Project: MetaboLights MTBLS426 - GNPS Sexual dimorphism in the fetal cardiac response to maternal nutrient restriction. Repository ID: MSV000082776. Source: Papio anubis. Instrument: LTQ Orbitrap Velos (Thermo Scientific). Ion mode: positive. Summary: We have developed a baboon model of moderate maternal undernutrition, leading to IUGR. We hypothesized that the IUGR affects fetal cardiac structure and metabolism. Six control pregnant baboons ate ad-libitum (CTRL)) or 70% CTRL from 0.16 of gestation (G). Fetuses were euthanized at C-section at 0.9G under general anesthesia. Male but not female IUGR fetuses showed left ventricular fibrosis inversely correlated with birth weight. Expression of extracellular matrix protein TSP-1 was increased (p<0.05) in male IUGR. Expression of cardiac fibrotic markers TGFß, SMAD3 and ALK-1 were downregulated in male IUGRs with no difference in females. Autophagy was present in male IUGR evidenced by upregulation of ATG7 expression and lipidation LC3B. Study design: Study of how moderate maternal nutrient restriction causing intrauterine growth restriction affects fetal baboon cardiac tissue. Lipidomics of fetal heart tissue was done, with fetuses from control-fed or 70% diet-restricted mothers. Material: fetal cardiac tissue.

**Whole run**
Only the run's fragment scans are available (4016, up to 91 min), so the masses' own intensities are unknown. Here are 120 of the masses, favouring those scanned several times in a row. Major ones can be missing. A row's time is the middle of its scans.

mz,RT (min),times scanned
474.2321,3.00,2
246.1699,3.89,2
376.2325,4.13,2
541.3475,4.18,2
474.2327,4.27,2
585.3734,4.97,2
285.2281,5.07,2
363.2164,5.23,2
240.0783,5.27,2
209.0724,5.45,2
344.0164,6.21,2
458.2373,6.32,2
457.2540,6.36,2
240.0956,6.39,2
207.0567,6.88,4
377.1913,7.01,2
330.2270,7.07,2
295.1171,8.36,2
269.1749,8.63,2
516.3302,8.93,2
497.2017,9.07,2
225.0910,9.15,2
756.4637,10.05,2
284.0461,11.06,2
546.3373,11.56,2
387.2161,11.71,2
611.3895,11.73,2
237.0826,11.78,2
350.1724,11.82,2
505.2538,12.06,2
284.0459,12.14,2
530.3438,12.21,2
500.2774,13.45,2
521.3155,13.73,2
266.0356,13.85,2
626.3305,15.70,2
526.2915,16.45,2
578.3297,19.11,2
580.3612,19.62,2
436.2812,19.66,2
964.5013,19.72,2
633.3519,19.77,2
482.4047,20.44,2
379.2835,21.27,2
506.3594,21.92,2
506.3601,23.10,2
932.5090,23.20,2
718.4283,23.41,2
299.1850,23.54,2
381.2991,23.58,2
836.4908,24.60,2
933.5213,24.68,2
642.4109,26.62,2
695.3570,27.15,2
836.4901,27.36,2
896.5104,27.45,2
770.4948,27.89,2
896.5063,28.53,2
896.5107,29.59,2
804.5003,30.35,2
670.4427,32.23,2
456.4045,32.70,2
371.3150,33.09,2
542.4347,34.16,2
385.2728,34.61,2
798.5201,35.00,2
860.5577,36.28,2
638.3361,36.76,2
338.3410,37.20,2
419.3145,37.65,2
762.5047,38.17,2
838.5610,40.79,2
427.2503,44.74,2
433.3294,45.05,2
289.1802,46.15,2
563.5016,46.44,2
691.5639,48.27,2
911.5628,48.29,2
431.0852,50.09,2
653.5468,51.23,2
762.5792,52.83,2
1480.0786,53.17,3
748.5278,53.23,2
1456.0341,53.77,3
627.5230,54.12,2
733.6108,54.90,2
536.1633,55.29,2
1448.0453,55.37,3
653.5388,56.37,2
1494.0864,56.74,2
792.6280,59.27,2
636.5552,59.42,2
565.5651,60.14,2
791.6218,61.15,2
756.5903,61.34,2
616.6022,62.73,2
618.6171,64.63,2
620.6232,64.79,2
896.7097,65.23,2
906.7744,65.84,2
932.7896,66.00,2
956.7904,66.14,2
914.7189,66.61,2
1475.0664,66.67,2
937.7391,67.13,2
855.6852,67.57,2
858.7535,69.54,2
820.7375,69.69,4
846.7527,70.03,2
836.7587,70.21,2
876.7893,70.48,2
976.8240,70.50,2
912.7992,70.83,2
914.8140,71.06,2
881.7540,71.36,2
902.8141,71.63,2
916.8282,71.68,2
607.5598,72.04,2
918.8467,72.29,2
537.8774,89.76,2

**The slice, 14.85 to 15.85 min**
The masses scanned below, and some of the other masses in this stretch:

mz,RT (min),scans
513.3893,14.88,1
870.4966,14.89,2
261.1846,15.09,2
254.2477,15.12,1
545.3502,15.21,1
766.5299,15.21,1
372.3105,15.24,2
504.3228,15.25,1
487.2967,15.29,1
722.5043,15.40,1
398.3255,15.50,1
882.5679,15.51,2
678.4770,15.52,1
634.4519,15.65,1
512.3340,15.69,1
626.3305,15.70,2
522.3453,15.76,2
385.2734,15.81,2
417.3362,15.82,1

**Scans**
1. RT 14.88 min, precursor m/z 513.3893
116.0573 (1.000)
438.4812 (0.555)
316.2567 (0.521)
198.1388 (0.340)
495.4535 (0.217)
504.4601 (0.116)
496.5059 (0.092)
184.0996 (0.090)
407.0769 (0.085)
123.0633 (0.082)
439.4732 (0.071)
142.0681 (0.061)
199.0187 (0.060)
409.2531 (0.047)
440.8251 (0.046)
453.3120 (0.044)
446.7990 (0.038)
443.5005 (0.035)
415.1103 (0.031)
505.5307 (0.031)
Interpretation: The ion is C28H53N2O6+. This scan alone may not settle the call.

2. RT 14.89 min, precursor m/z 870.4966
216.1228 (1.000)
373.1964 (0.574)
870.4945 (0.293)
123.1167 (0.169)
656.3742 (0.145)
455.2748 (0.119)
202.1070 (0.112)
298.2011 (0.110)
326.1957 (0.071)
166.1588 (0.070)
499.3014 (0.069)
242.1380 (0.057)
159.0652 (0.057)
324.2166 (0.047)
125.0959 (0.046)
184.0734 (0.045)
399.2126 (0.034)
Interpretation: By mass alone: 166.1588 C11H20N+, 123.1167 C9H15+. No confident formula. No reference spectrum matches.

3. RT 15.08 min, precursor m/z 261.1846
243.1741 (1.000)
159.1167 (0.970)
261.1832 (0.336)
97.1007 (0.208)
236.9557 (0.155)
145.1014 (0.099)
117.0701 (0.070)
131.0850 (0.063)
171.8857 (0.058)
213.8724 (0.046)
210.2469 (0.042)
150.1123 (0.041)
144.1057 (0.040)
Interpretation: Peaks explained: 243.1741 C17H23O+, 159.1167 C12H15+. The ion is C17H25O2+.

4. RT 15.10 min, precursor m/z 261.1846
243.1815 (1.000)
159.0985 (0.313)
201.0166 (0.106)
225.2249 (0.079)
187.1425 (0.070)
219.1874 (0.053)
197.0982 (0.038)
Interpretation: The ion is C17H25O2+. This scan alone may not settle the call. Some main peaks are unassigned, so the spectrum may be mixed.

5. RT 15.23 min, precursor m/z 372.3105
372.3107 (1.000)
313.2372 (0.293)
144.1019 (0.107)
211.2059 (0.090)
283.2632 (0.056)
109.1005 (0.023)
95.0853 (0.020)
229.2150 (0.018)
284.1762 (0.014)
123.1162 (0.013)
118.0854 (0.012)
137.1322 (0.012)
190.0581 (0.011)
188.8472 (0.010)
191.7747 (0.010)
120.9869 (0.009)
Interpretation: Assigned ions: 313.2372 C18H33O4+, 283.2632 C18H35O2+, 211.2059 C14H27O+, 144.1019 C7H14NO2+. The ion is C21H42NO4+. Likely class: Fatty Acyls.

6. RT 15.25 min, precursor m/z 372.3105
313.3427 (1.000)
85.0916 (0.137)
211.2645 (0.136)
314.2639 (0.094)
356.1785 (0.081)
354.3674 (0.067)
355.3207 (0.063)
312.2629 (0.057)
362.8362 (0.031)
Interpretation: Ion formula probably C21H42NO4+. Some main peaks are unassigned, so the spectrum may be mixed.

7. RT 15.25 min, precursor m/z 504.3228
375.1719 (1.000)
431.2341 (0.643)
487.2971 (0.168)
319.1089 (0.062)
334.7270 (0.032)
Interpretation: Neutral losses: NH3 to 487.2971. Ion formula probably C29H47NO4P+.
Ranked candidates for C29H43O4P [M+NH4]+:
  CC(C)(C)c1cc2c(c(C(C)(C)C)c1)OP(=O)(O)Oc1c(cc(C(C)(C)C)cc1C(C)(C)C)C2 (0.29)
  none of these (0.71)

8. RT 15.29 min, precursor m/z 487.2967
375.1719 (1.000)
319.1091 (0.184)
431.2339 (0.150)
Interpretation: Ion C29H44O4P+, likely [M+H]+ of C29H43O4P; structure open. Likely class: Organic phosphoric acids and derivatives.
Ranked candidates for C29H43O4P [M+H]+:
  CC(C)(C)c1cc2c(c(C(C)(C)C)c1)OP(=O)(O)Oc1c(cc(C(C)(C)C)cc1C(C)(C)C)C2 (0.33)
  CC(C)(C)c1ccc2c(C(C)(C)C)c1Cc1c(C(C)(C)C)ccc(c1C(C)(C)C)OP(=O)(O)O2 (0.04)
  COP1(=O)Oc2c(cc(C(C)(C)C)cc2C(C)(C)C)-c2cc(C(C)(C)C)cc(C(C)(C)C)c2O1 (0.04)
  CC(C)(C)c1cc2c(c(C(C)(C)C)c1)Cc1c(cc(C(C)(C)C)cc1C(C)(C)C)OP(=O)(O)O2 (0.04)
  none of these (0.55)

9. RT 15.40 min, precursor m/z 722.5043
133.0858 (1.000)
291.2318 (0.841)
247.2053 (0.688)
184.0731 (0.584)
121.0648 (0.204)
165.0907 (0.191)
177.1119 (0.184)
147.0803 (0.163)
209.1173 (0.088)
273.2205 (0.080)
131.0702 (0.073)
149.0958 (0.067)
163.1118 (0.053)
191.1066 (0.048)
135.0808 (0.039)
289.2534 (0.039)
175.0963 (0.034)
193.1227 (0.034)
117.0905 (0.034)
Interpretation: Ranked ion formulas (unconfirmed): C37H72NO12+ 0.10. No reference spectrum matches. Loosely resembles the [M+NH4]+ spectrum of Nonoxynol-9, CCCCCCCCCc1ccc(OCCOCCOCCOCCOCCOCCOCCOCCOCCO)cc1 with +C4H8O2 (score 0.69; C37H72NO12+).

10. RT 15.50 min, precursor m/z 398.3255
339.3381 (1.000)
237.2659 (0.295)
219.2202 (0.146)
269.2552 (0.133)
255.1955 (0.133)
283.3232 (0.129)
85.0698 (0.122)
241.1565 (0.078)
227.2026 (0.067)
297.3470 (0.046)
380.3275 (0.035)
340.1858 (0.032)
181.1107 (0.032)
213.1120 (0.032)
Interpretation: The ion is C23H44NO4+. This scan alone may not settle the call. Some main peaks are unassigned, so the spectrum may be mixed.

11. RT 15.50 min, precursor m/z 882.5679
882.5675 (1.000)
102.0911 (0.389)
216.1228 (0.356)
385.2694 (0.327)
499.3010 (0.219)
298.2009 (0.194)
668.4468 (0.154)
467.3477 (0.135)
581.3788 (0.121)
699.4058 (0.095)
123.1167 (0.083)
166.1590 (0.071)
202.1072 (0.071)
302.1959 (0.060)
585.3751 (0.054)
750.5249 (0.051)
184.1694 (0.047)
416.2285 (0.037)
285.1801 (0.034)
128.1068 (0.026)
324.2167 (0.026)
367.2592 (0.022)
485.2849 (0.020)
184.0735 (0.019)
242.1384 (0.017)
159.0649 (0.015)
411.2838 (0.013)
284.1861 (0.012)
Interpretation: Neutral losses: C5H8O4 to 750.5249. By mass alone: 166.1590 C11H20N+, 123.1167 C9H15+. No confident formula. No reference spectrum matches.

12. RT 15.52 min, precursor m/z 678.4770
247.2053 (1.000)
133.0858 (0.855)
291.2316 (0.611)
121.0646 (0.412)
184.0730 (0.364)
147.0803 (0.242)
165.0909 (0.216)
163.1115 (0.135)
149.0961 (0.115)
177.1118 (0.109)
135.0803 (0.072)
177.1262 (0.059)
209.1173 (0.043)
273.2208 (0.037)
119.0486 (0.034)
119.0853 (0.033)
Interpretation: Ranked ion formulas (unconfirmed): C35H68NO11+ 0.13. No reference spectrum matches. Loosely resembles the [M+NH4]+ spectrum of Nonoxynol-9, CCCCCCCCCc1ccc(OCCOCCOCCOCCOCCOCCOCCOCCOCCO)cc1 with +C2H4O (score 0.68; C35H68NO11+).

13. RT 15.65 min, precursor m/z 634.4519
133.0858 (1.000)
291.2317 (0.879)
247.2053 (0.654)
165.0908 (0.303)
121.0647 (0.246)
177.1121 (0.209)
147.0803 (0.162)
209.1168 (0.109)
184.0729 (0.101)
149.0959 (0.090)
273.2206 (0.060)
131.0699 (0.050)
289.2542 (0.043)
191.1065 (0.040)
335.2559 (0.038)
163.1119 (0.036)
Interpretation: Peaks explained: 291.2317 C19H31O2+, 247.2053 C17H27O+, 165.0908 C10H13O2+, 133.0858 C6H13O3+. [M+NH4]+ of C33H60O10: Nonoxynol-9, CCCCCCCCCc1ccc(OCCOCCOCCOCCOCCOCCOCCOCCOCCO)cc1, or an isomer much like it. Likely class: Phenol ethers.
Ranked candidates for C33H60O10 [M+NH4]+:
  Nonoxynol-9, CCCCCCCCCc1ccc(OCCOCCOCCOCCOCCOCCOCCOCCOCCO)cc1 (0.46)
  CCC(C)CCC(CC)c1ccc(OCCOCCOCCOCCOCCOCCOCCOCCOCCO)cc1 (0.07)
  CCC(C)CC(C)(CC)c1ccc(OCCOCCOCCOCCOCCOCCOCCOCCOCCO)cc1 (0.06)
  CCCCCCC(C)(C)c1ccc(OCCOCCOCCOCCOCCOCCOCCOCCOCCO)cc1 (0.05)
  none of these (0.36)

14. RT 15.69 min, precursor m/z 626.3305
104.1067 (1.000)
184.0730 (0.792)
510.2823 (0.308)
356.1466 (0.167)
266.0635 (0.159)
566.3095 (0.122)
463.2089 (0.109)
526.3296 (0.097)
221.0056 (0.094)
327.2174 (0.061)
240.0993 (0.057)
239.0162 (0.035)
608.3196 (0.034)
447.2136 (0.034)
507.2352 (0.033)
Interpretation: Neutral losses: C2H4O2 to 566.3095. By mass alone: 104.1067 C5H14NO+. Commonly read as 104.1067 (choline), though other structures fit. Ranked ion formulas (unconfirmed): C35H48NO9+ 0.71. If right, neutral C35H47NO9, [M+H]+. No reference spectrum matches.

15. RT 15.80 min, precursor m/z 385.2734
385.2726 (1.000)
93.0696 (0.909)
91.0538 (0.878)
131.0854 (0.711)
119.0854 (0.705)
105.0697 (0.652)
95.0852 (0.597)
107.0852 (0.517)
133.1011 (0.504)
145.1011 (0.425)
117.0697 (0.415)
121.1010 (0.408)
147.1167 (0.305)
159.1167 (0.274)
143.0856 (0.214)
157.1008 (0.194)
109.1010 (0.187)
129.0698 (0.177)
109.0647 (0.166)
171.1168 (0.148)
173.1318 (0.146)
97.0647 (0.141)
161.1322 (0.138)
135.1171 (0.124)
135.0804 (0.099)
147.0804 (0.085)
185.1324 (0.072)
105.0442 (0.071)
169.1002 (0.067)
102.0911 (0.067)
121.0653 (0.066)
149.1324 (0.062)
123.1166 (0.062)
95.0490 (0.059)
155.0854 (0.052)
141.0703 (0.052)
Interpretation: The ion is C25H37O3+.

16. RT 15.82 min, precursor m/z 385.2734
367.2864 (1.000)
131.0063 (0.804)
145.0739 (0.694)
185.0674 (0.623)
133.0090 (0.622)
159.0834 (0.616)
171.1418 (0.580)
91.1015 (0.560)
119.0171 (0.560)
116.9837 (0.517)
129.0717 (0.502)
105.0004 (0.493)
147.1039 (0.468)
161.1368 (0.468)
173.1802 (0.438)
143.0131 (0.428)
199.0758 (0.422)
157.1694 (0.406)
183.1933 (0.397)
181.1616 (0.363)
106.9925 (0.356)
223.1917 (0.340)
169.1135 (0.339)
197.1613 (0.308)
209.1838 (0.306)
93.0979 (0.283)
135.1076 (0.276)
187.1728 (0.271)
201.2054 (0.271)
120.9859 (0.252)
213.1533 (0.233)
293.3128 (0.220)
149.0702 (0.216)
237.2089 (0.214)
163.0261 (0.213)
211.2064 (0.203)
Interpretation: The ion is C25H37O3+. This scan alone may not settle the call. Some main peaks are unassigned, so the spectrum may be mixed.

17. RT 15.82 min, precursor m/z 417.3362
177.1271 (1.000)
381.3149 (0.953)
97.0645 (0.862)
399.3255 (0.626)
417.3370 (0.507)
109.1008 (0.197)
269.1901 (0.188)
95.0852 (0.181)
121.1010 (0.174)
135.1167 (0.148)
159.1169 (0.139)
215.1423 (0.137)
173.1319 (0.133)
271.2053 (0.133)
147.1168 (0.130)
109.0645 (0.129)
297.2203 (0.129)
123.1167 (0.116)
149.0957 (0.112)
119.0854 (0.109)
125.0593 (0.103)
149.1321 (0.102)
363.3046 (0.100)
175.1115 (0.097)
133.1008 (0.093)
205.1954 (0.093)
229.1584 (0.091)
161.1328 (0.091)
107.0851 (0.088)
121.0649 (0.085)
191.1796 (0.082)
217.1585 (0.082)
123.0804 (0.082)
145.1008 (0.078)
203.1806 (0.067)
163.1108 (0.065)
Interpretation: Assigned product ions: 399.3255 C27H43O2+, 381.3149 C27H41O+, 177.1271 C12H17O+, 109.1008 C8H13+, 97.0645 C6H9O+, 95.0852 C7H11+. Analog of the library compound (CC(CCCC(C)C1CCC2C3C(O)C=C4CC(=O)CCC4(C)C3CCC12C)C(=O)O); mass difference -13.9793, +H2 -O. (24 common, 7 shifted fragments) Ion C27H45O3+, neutral C27H44O3. The scaffold is a hypothesis.

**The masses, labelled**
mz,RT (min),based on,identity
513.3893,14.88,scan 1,probably C28H53N2O6+
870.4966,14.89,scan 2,no label
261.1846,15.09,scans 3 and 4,C17H25O2+
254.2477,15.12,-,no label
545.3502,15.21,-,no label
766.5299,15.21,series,"likely a PEG-type polymer or detergent, in a series 44.026 Da apart in neutral mass"
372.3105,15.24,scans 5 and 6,C21H42NO4+
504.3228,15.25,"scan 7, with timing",probably [M+NH4]+ of the molecule that gives 487.2967 (C29H43O4P)
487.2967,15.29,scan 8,probably C29H43O4P [M+H]+
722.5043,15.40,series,"likely a PEG-type polymer or detergent, in a series 44.026 Da apart in neutral mass"
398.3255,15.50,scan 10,probably C23H44NO4+ (the spectrum may be mixed)
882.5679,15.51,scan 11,no label
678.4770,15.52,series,"likely a PEG-type polymer or detergent, in a series 44.026 Da apart in neutral mass"
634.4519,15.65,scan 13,"Nonoxynol-9 or an isomer, C33H60O10 [M+NH4]+, usually a lab contaminant"
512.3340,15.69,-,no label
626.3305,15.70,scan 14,no label
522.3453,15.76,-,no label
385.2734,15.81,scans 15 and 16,C25H37O3+
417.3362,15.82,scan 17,C27H45O3+

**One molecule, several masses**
- At 15.29 min, 2 masses probably come from one molecule, C29H43O4P: 487.2967 [M+H]+ and 504.3228 [M+NH4]+.